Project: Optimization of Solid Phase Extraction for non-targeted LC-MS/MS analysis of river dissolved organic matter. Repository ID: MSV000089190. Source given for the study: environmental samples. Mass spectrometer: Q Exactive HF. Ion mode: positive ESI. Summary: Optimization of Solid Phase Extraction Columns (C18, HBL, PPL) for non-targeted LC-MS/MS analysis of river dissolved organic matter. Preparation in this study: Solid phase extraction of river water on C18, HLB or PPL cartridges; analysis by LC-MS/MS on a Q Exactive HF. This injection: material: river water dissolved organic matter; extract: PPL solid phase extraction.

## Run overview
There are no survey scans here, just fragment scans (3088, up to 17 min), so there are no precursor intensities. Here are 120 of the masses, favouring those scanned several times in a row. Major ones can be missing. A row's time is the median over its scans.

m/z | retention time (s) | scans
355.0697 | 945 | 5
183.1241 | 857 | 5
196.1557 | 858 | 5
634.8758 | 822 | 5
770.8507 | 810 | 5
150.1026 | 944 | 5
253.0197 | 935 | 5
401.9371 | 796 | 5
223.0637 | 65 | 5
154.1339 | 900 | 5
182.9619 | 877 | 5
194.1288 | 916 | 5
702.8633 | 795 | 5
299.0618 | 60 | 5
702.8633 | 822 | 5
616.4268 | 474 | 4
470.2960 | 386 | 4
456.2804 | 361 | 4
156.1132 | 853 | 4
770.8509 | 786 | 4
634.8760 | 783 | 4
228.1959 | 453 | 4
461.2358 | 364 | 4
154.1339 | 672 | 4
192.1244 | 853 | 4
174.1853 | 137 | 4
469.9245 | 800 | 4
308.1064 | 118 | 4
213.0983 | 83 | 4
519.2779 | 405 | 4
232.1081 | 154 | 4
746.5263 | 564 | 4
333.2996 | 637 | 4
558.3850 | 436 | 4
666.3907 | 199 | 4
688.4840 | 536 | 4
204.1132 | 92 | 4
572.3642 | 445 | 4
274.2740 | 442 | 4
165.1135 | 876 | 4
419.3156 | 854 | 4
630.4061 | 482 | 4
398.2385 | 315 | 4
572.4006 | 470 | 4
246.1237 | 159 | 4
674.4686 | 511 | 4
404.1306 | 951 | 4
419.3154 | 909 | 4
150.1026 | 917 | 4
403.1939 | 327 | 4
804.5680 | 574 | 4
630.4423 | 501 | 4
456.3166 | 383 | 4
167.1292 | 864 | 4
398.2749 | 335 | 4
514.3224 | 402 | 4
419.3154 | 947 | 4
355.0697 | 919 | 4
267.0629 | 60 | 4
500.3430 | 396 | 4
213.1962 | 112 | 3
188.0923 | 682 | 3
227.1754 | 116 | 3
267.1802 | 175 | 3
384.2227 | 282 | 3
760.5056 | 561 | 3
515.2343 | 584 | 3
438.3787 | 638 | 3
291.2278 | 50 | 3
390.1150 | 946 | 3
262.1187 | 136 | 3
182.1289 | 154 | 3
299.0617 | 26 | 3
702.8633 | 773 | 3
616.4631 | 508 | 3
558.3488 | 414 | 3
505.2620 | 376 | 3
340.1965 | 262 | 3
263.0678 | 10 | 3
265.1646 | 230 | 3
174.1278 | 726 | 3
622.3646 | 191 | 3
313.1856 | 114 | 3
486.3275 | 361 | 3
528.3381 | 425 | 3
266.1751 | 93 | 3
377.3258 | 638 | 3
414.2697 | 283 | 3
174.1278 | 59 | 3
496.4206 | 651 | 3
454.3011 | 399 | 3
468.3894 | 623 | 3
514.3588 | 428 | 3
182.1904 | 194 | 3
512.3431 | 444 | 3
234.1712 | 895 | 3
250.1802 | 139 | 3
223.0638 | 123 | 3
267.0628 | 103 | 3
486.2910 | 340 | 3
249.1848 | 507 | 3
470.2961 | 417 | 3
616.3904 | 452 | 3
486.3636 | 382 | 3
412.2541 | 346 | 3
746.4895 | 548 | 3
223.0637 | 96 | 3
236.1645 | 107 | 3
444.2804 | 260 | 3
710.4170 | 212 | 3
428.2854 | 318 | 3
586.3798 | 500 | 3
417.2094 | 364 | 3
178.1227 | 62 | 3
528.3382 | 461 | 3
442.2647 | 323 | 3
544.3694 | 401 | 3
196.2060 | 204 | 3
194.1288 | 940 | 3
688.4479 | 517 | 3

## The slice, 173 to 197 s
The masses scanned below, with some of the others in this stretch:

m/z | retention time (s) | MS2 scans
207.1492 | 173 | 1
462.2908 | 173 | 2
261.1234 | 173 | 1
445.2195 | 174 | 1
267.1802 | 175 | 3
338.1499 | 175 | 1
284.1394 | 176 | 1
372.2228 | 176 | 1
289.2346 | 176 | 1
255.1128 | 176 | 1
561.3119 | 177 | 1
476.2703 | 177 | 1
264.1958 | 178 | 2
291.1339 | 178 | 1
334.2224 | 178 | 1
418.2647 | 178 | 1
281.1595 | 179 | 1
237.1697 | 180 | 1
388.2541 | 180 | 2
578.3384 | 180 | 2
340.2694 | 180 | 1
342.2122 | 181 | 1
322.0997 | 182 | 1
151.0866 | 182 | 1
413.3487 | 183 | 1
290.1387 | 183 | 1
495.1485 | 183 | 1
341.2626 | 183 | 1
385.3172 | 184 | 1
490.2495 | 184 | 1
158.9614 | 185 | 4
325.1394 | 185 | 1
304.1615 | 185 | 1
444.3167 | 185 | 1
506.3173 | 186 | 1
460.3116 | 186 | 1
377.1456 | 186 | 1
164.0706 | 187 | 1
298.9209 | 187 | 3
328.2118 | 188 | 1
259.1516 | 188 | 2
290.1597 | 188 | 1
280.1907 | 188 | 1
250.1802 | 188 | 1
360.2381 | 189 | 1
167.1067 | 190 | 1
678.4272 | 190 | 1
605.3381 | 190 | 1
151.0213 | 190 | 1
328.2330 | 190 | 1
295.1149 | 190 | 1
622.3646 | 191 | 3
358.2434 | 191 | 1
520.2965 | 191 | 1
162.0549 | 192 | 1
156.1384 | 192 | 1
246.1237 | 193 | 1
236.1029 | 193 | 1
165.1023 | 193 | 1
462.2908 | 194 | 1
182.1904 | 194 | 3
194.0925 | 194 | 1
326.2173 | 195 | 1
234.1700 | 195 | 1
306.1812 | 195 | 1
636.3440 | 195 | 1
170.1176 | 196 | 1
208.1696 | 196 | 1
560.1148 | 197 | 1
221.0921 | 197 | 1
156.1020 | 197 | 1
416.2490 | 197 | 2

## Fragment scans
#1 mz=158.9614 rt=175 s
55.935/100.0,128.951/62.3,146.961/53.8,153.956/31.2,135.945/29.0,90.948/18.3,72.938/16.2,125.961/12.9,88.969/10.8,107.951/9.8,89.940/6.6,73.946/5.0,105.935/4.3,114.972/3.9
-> Likely salt cluster ion. Confidence 0.80.

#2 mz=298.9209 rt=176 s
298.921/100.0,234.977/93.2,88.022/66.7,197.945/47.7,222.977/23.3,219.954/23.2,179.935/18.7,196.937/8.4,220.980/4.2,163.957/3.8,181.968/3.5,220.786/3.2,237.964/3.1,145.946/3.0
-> Likely inorganic or metal-containing ion. Confidence 0.80.

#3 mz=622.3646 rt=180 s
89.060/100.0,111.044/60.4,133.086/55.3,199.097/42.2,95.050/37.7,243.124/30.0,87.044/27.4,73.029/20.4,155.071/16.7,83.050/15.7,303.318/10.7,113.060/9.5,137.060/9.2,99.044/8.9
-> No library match. No formula scored well. By mass alone: 155.071 C8H11O3+, 137.060 C8H9O2+, 133.086 C6H13O3+, 113.060 C6H9O2+, 111.044 C6H7O2+, 99.044 C5H7O2+, 95.050 C6H7O+, 89.060 C4H9O2+, 87.044 C4H7O2+, 83.050 C5H7O+.

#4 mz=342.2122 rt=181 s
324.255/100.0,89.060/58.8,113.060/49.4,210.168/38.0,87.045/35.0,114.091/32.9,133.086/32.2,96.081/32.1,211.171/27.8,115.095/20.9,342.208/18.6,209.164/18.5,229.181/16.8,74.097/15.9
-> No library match. No formula scored well. By mass alone: 133.086 C6H13O3+, 114.091 C6H12NO+, 113.060 C6H9O2+, 96.081 C6H10N+, 89.060 C4H9O2+, 87.045 C4H7O2+, 74.097 C4H12N+.

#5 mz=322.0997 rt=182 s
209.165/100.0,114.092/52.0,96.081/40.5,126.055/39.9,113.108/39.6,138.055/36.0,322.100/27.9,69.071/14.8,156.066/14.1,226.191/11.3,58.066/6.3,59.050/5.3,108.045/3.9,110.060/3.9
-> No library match. No formula scored well. By mass alone: 156.066 C7H10NO3+, 138.055 C7H8NO2+, 126.055 C6H8NO2+, 114.092 C6H12NO+, 113.108 C6H13N2+, 96.081 C6H10N+.

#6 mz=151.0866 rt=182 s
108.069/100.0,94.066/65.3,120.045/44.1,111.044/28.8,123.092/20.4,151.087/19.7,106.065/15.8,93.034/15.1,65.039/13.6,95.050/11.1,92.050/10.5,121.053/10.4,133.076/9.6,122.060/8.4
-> Ion formula C8H11N2O+; adduct and structure open. Confidence 1.00.
Annotated peaks:
  65.039 C5H5+ (C3H6N2O lost)
  92.050 C6H6N+ (C2H5NO lost)
  93.034 C6H5O+ (C2H6N2 lost)
  94.066 C6H8N+ (C2H3NO lost)
  95.050 C6H7O+ (C2H4N2 lost)
  106.065 C7H8N+ (CH3NO lost)
  108.069 C6H8N2+•
  120.045 C7H6NO+ (CH5N lost)
  121.053 C7H7NO+•
  122.060 C7H8NO+ (CH3N lost)
  123.092 C7H11N2+ (CO lost)
  133.076 C8H9N2+ (H2O lost)
  151.087 C8H11N2O+ precursor

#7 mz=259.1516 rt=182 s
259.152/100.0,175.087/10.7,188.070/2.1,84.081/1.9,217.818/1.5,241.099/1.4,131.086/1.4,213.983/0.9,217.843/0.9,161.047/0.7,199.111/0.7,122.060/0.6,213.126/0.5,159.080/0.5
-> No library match. No formula scored well. By mass alone: 131.086 C10H11+, 122.060 C7H8NO+, 84.081 C5H10N+.

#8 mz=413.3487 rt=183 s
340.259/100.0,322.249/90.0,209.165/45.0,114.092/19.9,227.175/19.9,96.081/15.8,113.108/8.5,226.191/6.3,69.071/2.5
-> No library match. Candidate ion formulas, none certain: C22H45N4O3+, score 0.64. Top candidate: [M+H]+ of C22H44N4O3. Assuming C22H45N4O3+: assigned ions: 340.259 C18H34N3O3+, 227.175 C12H23N2O2+, 226.191 C12H24N3O+, 209.165 C12H21N2O+, 114.092 C6H12NO+, 113.108 C6H13N2+, 96.081 C6H10N+.

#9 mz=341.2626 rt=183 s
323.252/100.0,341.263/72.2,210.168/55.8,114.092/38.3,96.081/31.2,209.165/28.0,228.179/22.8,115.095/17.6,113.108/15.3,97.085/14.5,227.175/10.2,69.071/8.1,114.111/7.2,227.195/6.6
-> Tentative composition C18H34N3O3+. The selected precursor is its M+1 isotope peak.

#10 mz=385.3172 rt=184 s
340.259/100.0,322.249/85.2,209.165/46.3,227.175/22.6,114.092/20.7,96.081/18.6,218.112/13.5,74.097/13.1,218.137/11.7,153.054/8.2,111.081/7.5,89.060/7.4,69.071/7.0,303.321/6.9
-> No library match. Candidate ion formulas, none certain: C20H41N4O3+, score 0.59. Top candidate: [M+H]+ of C20H40N4O3. Assuming C20H41N4O3+: assigned ions: 340.259 C18H34N3O3+, 322.249 C18H32N3O2+, 227.175 C12H23N2O2+, 209.165 C12H21N2O+, 114.092 C6H12NO+, 111.081 C7H11O+, 96.081 C6H10N+, 74.097 C4H12N+, 69.071 C5H9+. Mass differences fit C2H7N to 340.259.

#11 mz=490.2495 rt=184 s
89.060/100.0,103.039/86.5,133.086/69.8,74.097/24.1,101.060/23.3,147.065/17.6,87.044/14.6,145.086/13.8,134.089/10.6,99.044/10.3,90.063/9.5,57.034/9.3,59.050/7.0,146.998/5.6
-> Tentative composition C19H40NO13+. Confidence 0.83.
Annotated peaks:
  57.034 C3H5O+
  59.050 C3H7O+
  87.044 C4H7O2+
  89.060 C4H9O2+
  99.044 C5H7O2+
  101.060 C5H9O2+
  103.039 C4H7O3+
  133.086 C6H13O3+
  145.086 C7H13O3+
  147.065 C6H11O4+

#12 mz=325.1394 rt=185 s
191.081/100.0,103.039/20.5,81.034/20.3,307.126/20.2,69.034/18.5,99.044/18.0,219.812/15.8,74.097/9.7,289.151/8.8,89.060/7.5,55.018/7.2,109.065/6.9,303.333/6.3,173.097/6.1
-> Likely Quinoxalinedione + 2Methyl +, Cc1cc2[nH]c(=O)c(=O)n(CC(O)C(O)C(O)CO)c2cc1C (C15H20N2O6, [M+H]+). Confidence 0.76.
Annotated peaks:
  55.018 C3H3O+
  69.034 C4H5O+
  74.097 C4H12N+
  81.034 C5H5O+
  89.060 C4H9O2+
  99.044 C5H7O2+
  103.039 C4H7O3+
  109.065 C7H9O+
  173.097 C12H13O+
  191.081 C10H11N2O2+ (piece *n1c(=O)c(=O)[nH]c2cc(C)c(C)cc21)
Structure candidates for C15H20N2O6 [M+H]+, most likely first:
  0.76 Quinoxalinedione + 2Methyl +, Cc1cc2[nH]c(=O)c(=O)n(CC(O)C(O)C(O)CO)c2cc1C
  0.03 Cc1cc2[nH]c(=O)c(=O)n(C(O)C(O)C(O)CCO)c2cc1C (in silico)
  0.21 something else

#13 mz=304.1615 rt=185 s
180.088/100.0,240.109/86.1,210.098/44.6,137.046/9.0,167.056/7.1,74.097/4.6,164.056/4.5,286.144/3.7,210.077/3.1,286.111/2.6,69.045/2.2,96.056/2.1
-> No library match. No formula scored well.

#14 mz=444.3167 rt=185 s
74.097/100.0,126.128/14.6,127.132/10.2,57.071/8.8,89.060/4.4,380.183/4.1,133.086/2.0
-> Tentative composition C20H46NO9+. This spectrum alone may not be enough to confirm it. Confidence 0.65.
Annotated peaks:
  57.071 C4H9+
  89.060 C4H9O2+

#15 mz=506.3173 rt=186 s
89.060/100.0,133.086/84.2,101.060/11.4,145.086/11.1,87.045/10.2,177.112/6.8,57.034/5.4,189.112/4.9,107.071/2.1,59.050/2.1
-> Ion C21H48NO12+, likely [M+NH4]+ of C21H44O12; structure open. Confidence 0.98.
Annotated peaks:
  57.034 C3H5O+
  87.045 C4H7O2+
  89.060 C4H9O2+
  101.060 C5H9O2+
  133.086 C6H13O3+
  145.086 C7H13O3+
  177.112 C8H17O4+
  189.112 C9H17O4+
Structure candidates for C21H44O12 [M+NH4]+, most likely first:
  0.06 OCCOCCOCCOCCOCCOCC(O)COCCOCCOCCOCCO (in silico)
  0.06 OCCOCCOCCOCCOCCOCCOCC(O)COCCOCCOCCO (in silico)
  0.88 something else

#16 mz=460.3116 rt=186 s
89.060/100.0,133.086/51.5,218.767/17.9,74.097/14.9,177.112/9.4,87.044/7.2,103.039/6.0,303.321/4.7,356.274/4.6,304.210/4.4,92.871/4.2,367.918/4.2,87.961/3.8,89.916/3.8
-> Tentative composition C20H46NO10+. Confidence 0.57.
Annotated peaks:
  87.044 C4H7O2+
  89.060 C4H9O2+
  103.039 C4H7O3+
  133.086 C6H13O3+
  177.112 C8H17O4+
Structure candidates for C20H42O10 [M+NH4]+, most likely first:
  0.10 CC(C)(C)OOCCOCCOCCOCCOCCOCCOCCOCCO (in silico)
  0.04 PEG-10EO, CCOCCOCCOCCOCCOCCOCCOCCOCCOCCO
  0.86 something else

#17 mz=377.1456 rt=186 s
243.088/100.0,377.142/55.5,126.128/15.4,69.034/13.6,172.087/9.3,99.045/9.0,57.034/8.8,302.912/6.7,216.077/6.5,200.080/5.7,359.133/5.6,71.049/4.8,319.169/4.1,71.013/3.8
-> Neutral formula C17H20N4O6 ([M+H]+); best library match Riboflavin, SMILES Cc1cc2nc3c(=O)[nH]c(=O)nc-3n(CC(O)C(O)C(O)CO)c2cc1C. Class: Organoheterocyclic compounds > Pteridines and derivatives.
Annotated peaks:
  57.034 C3H5O+
  69.034 C4H5O+
  71.013 C3H3O2+
  71.049 C4H7O+
  99.045 C5H7O2+
  172.087 C10H10N3+
  216.077 C11H10N3O2+
  377.142 C17H21N4O6+ precursor

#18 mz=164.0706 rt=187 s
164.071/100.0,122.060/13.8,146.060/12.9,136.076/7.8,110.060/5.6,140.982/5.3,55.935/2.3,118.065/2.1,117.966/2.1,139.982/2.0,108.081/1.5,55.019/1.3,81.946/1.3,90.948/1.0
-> Ion C9H10NO2+, likely [M+H]+ of C9H9NO2; structure open. Confidence 0.88.
Annotated peaks:
  55.019 C3H3O+
  108.081 C7H10N+ (C2O2 lost)
  110.060 C6H8NO+ (C3H2O lost)
  118.065 C8H8N+ (CH2O2 lost)
  122.060 C7H8NO+ (C2H2O lost)
  136.076 C8H10NO+ (CO lost)
  146.060 C9H8NO+ (H2O lost)
  164.071 C9H10NO2+ precursor
Structure candidates for C9H9NO2 [M+H]+, most likely first:
  0.30 O=C1CCc2cc(O)ccc2N1
  0.17 5-hydroxy-3,4-dihydro-2(1h)-quinolinone, O=C1CCc2c(O)cccc2N1
  0.17 7-Hydroxy-3,4-dihydrocarbostyril, O=C1CCc2ccc(O)cc2N1
  0.04 O=C1CCc2cccc(O)c2N1
  0.32 something else

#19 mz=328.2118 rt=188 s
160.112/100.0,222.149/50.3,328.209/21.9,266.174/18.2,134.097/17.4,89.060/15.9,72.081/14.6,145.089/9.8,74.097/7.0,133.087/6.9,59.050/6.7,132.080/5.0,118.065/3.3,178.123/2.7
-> Ion formula C17H30NO5+; adduct and structure open. Confidence 0.99. Likely class: Benzene and substituted derivatives.
Annotated peaks:
  59.050 C3H7O+
  72.081 C4H10N+
  74.097 C4H12N+
  132.080 C9H10N+
  134.097 C9H12N+
  160.112 C11H14N+
  222.149 C13H20NO2+
  328.209 C17H30NO5+ precursor

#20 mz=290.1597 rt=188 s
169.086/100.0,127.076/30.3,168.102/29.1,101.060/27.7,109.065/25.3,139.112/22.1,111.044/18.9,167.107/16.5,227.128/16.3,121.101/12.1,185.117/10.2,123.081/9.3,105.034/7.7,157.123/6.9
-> Ion formula C13H24NO6+; adduct and structure open. Confidence 0.99.
Annotated peaks:
  101.060 C5H9O2+
  105.034 C7H5O+
  109.065 C7H9O+
  111.044 C6H7O2+
  121.101 C9H13+
  123.081 C8H11O+
  127.076 C7H11O2+
  139.112 C9H15O+
  157.123 C9H17O2+
  167.107 C10H15O2+
  168.102 C9H14NO2+
  169.086 C9H13O3+
  185.117 C10H17O3+
  227.128 C12H19O4+ (CH5NO2 lost)

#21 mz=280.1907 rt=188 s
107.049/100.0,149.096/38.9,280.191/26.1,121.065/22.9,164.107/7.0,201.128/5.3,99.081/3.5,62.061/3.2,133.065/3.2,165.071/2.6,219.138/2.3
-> Ion formula C16H26NO3+; adduct and structure open. Confidence 1.00.
Annotated peaks:
  107.049 C7H7O+
  121.065 C8H9O+
  149.096 C10H13O+
  164.107 C10H14NO+
  201.128 C14H17O+
  280.191 C16H26NO3+ precursor

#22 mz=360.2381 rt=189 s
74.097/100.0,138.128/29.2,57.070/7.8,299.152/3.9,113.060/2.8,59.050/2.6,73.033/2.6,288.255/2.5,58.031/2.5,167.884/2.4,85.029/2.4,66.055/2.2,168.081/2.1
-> Ion formula C18H34NO6+; adduct and structure open. Confidence 0.91.
Annotated peaks:
  57.070 C4H9+
  74.097 C4H12N+
  138.128 C9H16N+

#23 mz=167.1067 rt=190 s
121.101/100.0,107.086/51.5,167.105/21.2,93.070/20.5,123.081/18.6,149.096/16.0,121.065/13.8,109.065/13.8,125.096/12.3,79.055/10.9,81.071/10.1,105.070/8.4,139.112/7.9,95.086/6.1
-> Ion formula C10H15O2+; adduct and structure open. Confidence 1.00.
Annotated peaks:
  79.055 C6H7+ (C4H8O2 lost)
  81.071 C6H9+ (C4H6O2 lost)
  93.070 C7H9+ (C3H6O2 lost)
  95.086 C7H11+ (C3H4O2 lost)
  105.070 C8H9+ (C2H6O2 lost)
  107.086 C8H11+ (C2H4O2 lost)
  109.065 C7H9O+ (C3H6O lost)
  121.065 C8H9O+ (C2H6O lost)
  121.101 C9H13+ (CH2O2 lost)
  123.081 C8H11O+ (C2H4O lost)
  125.096 C8H13O+ (C2H2O lost)
  139.112 C9H15O+ (CO lost)
  149.096 C10H13O+ (H2O lost)
  167.105 C10H15O2+ precursor

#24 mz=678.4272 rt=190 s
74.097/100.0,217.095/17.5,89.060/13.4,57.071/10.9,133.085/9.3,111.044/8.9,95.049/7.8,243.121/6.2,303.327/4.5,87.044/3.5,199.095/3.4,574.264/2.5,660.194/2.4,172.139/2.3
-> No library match. No formula scored well. By mass alone: 111.044 C6H7O2+, 95.049 C6H7O+, 89.060 C4H9O2+.

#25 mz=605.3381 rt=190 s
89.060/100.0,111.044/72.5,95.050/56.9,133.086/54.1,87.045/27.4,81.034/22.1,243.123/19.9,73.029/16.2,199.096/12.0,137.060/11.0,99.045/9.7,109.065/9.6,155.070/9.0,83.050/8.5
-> Formula C26H52O15 ([M+H]+), rings plus double bonds: 1. No structure assigned.
Annotated peaks:
  73.029 C3H5O2+
  81.034 C5H5O+
  83.050 C5H7O+
  87.045 C4H7O2+
  89.060 C4H9O2+
  95.050 C6H7O+
  99.045 C5H7O2+
  109.065 C7H9O+
  111.044 C6H7O2+
  133.086 C6H13O3+
  137.060 C8H9O2+
  155.070 C8H11O3+
  199.096 C10H15O4+
  243.123 C12H19O5+

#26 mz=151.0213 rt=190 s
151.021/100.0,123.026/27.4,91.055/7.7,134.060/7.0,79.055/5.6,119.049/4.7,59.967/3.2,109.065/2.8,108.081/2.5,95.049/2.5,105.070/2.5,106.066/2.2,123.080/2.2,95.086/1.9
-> Tentative composition C8H7OS+. Confidence 0.54.
Annotated peaks:
  79.055 C6H7+ (C2OS lost)
  91.055 C7H7+ (COS lost)
  119.049 C8H7O+ (S lost)
  123.026 C7H7S+ (CO lost)
  151.021 C8H7OS+ precursor
Structure candidates for C8H8O2S [M+H-H2O]+, most likely first:
  0.31 2-methylsulfanylbenzoic acid, CSc1ccccc1C(=O)O
  0.69 something else

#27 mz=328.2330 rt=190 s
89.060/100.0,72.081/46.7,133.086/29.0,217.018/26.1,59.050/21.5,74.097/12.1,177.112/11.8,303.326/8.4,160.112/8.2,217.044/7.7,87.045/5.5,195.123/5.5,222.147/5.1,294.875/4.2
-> Tentative composition C14H34NO7+. This ion alone may not settle the call. Confidence 0.83.
Annotated peaks:
  59.050 C3H7O+
  87.045 C4H7O2+
  89.060 C4H9O2+
  133.086 C6H13O3+
  160.112 C11H14N+
  177.112 C8H17O4+
  195.123 C8H19O5+

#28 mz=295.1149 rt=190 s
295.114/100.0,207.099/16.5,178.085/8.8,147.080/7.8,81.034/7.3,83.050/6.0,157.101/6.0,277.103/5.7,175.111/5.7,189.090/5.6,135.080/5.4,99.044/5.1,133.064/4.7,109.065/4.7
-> Ion C13H20NaO6+, likely [M+Na]+ of C13H20O6; structure open. This ion alone may not settle the call. Confidence 0.85.
Annotated peaks:
  81.034 C5H5O+
  83.050 C5H7O+
  99.044 C5H7O2+
  109.065 C7H9O+
  133.064 C9H9O+
  135.080 C9H11O+
  147.080 C10H11O+
  157.101 C12H13+
  175.111 C12H15O+
  207.099 C10H16NaO3+ (C3H4O3 lost)
  295.114 C13H20NaO6+ precursor

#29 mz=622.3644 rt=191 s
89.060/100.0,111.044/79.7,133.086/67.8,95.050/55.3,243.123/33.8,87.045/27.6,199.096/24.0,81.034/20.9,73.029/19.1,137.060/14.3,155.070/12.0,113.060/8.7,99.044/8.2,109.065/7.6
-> Comes out with scan 25, and the two masses fit one molecule, C26H52O15, as [M+H]+ there and [M+NH4]+ here. From this scan alone: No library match. Candidate ion formulas, none certain: C26H56NO15+, score 0.34. By mass alone: 155.070 C8H11O3+, 133.086 C6H13O3+, 113.060 C6H9O2+, 111.044 C6H7O2+, 109.065 C7H9O+, 99.044 C5H7O2+, 95.050 C6H7O+, 89.060 C4H9O2+, 87.045 C4H7O2+, 81.034 C5H5O+, 73.029 C3H5O2+.

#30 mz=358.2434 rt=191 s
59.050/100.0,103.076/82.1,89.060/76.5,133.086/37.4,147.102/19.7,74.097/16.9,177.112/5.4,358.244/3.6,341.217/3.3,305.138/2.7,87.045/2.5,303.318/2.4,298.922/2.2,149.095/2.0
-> Likely COCCOCCOCCOCCOCCOCCOCCO (C15H32O8, [M+NH4]+). Confidence 0.78. Likely class: Organooxygen compounds.
Annotated peaks:
  59.050 C3H7O+
  89.060 C4H9O2+
  103.076 C5H11O2+ (piece *CCOCCOC)
  133.086 C6H13O3+
  147.102 C7H15O3+ (piece *CCOCCOCCOC)
  177.112 C8H17O4+
  358.244 C15H36NO8+ precursor
Structure candidates for C15H32O8 [M+NH4]+, most likely first:
  0.78 COCCOCCOCCOCCOCCOCCOCCO
  0.22 something else

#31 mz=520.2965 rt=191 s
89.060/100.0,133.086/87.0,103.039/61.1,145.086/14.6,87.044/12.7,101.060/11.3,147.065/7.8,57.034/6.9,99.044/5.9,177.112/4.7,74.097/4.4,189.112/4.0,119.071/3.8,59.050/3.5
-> Ion C21H46NO13+, likely [M+NH4]+ of C21H42O13; structure open. Confidence 0.97.
Annotated peaks:
  57.034 C3H5O+
  87.044 C4H7O2+
  89.060 C4H9O2+
  99.044 C5H7O2+
  101.060 C5H9O2+
  103.039 C4H7O3+
  133.086 C6H13O3+
  145.086 C7H13O3+
  147.065 C6H11O4+
  177.112 C8H17O4+

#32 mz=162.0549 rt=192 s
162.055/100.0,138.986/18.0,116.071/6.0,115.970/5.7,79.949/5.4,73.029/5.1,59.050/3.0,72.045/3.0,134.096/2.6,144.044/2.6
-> Tentative composition C9H8NO2+.

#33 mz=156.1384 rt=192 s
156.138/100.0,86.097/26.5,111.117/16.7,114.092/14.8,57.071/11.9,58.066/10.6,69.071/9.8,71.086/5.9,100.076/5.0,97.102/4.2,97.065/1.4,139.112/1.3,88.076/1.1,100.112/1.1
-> Likely the lipid FA 9:1 amide (C9H17NO, [M+H]+). Confidence 0.78.
Annotated peaks:
  57.071 C4H9+ (C5H9NO lost)
  58.066 C3H8N+ (C6H10O lost)
  69.071 C5H9+ (C4H9NO lost)
  71.086 C5H11+ (C4H7NO lost)
  86.097 C5H12N+ (C4H6O lost)
  88.076 C4H10NO+ (C5H8 lost)
  97.065 C6H9O+ (C3H9N lost)
  97.102 C7H13+ (C2H5NO lost)
  100.076 C5H10NO+ (C4H8 lost)
  100.112 C6H14N+ (C3H4O lost)
  111.117 C8H15+ (CH3NO lost)
  114.092 C6H12NO+ (C3H6 lost)
  139.112 C9H15O+ (NH3 lost)
  156.138 C9H18NO+ precursor

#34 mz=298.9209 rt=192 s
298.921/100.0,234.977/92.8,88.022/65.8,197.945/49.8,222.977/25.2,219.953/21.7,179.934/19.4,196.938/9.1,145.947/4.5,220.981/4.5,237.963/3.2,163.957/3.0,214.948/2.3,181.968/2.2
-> Likely inorganic or metal-containing ion. Confidence 0.80.

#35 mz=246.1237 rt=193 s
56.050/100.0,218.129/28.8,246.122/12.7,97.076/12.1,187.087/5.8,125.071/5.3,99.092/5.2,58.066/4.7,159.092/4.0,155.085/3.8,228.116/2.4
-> Tentatively Cc1c(N(C)C=O)c(=O)n(-c2ccccc2)n1C (C13H15N3O2, [M+H]+). Confidence 0.63. Likely class: Azoles.
Annotated peaks:
  56.050 C3H6N+
  58.066 C3H8N+
  97.076 C5H9N2+
  99.092 C5H11N2+
  125.071 C6H9N2O+
  159.092 C10H11N2+ (C3H5NO2 lost)
  187.087 C11H11N2O+ (C2H5NO lost)
  218.129 C12H16N3O+ (CO lost)
  246.122 C13H16N3O2+ precursor
Structure candidates for C13H15N3O2 [M+H]+, most likely first:
  0.63 Cc1c(N(C)C=O)c(=O)n(-c2ccccc2)n1C
  0.03 CN(C)c1c(C=O)n(C)n(-c2ccccc2)c1=O
  0.34 something else

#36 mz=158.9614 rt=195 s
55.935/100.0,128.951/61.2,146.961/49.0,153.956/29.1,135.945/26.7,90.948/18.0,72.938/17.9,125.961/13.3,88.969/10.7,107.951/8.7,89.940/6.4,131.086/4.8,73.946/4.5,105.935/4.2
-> Likely salt cluster ion. Confidence 0.80.

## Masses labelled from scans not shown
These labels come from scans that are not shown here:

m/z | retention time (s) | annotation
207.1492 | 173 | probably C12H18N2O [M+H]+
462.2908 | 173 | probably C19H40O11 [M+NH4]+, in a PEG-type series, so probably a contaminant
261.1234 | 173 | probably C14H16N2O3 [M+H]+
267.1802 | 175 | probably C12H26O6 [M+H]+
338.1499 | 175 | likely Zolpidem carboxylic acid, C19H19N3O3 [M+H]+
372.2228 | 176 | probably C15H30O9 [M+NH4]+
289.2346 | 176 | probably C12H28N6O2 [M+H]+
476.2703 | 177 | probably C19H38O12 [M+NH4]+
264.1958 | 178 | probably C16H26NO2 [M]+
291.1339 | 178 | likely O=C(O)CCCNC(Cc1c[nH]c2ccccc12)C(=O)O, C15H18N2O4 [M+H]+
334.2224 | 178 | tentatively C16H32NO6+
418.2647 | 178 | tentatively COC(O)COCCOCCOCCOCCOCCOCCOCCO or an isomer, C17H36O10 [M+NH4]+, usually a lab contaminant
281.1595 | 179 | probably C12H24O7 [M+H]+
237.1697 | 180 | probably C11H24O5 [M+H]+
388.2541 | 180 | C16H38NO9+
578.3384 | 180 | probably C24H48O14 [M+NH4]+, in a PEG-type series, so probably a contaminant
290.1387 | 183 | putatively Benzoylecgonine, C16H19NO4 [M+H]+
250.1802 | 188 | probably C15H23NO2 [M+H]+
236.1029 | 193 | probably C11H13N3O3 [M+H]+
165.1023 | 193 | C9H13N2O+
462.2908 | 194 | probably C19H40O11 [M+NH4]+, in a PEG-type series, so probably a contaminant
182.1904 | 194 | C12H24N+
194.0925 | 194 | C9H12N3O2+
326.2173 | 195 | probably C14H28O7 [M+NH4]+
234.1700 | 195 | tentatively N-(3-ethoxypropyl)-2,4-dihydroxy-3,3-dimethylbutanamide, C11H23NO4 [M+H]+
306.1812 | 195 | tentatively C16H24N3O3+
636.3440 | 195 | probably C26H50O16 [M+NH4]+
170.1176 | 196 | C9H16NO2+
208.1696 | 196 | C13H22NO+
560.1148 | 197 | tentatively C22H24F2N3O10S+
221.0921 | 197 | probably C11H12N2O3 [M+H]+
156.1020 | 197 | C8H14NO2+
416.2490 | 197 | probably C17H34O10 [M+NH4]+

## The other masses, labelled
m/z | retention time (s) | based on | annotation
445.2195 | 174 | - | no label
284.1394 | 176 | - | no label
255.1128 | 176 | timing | probably [M+H-2H2O]+ of the molecule that gives 291.1339 (likely O=C(O)CCCNC(Cc1c[nH]c2ccccc12)C(=O)O)
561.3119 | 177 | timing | probably [M+H]+ of the molecule that gives 578.3384 (C24H48O14), in a PEG-type series, so probably a contaminant
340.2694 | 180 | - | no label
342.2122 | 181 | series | probably a PEG-type polymer or detergent, one of a series with steps of C2H4O
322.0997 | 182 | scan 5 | no label
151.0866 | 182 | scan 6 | C8H11N2O+
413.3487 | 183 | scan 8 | no label
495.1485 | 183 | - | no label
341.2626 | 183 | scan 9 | perhaps an isotope peak of C18H34N3O3+
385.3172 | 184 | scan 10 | no label
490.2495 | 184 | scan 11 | tentatively C19H40NO13+
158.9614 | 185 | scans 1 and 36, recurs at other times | probably a salt cluster ion (perhaps background, or a peak's tail)
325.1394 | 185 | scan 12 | likely Quinoxalinedione + 2Methyl +, C15H20N2O6 [M+H]+
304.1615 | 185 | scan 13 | no label
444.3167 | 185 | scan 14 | tentatively C20H46NO9+
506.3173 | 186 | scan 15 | probably C21H44O12 [M+NH4]+
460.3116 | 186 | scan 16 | tentatively C20H46NO10+
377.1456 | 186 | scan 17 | putatively Riboflavin, C17H20N4O6 [M+H]+
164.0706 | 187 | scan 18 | probably C9H9NO2 [M+H]+
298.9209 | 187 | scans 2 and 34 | probably an inorganic or metal-containing ion
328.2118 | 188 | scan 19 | C17H30NO5+
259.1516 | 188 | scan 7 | no label
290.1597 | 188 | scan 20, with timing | probably [M+NH4]+ of the molecule that gives 295.1149 (C13H20O6)
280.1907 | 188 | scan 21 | C16H26NO3+
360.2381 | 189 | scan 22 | C18H34NO6+
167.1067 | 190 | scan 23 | C10H15O2+
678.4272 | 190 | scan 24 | no label
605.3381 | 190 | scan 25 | probably C26H52O15 [M+H]+, in a PEG-type series, so probably a contaminant
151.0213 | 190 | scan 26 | tentatively C8H7OS+
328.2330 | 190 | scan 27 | tentatively C14H34NO7+
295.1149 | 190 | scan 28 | probably C13H20O6 [M+Na]+
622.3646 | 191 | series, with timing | probably [M+NH4]+ of the molecule that gives 605.3381 (C26H52O15), in a PEG-type series, so probably a contaminant
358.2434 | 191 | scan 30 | likely COCCOCCOCCOCCOCCOCCOCCO, C15H32O8 [M+NH4]+, usually a lab contaminant
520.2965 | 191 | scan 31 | probably C21H42O13 [M+NH4]+
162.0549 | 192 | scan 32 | tentatively C9H8NO2+
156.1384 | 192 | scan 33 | likely FA 9:1 amide, C9H17NO [M+H]+
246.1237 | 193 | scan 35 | tentatively Cc1c(N(C)C=O)c(=O)n(-c2ccccc2)n1C, C13H15N3O2 [M+H]+

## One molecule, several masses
- At 178 s, 2 masses probably come from one molecule, likely O=C(O)CCCNC(Cc1c[nH]c2ccccc12)C(=O)O (C15H18N2O4): 291.1339 [M+H]+ and 255.1128 [M+H-2H2O]+.
- At 180 s, 2 masses probably come from one molecule, C24H48O14, in a PEG-type series, so probably a contaminant: 578.3384 [M+NH4]+ and 561.3119 [M+H]+.
- At 190 s, 2 masses probably come from one molecule, C26H52O15, in a PEG-type series, so probably a contaminant: 605.3381 [M+H]+ and 622.3646 [M+NH4]+.
- At 190 s, 2 masses probably come from one molecule, C13H20O6: 295.1149 [M+Na]+ and 290.1597 [M+NH4]+.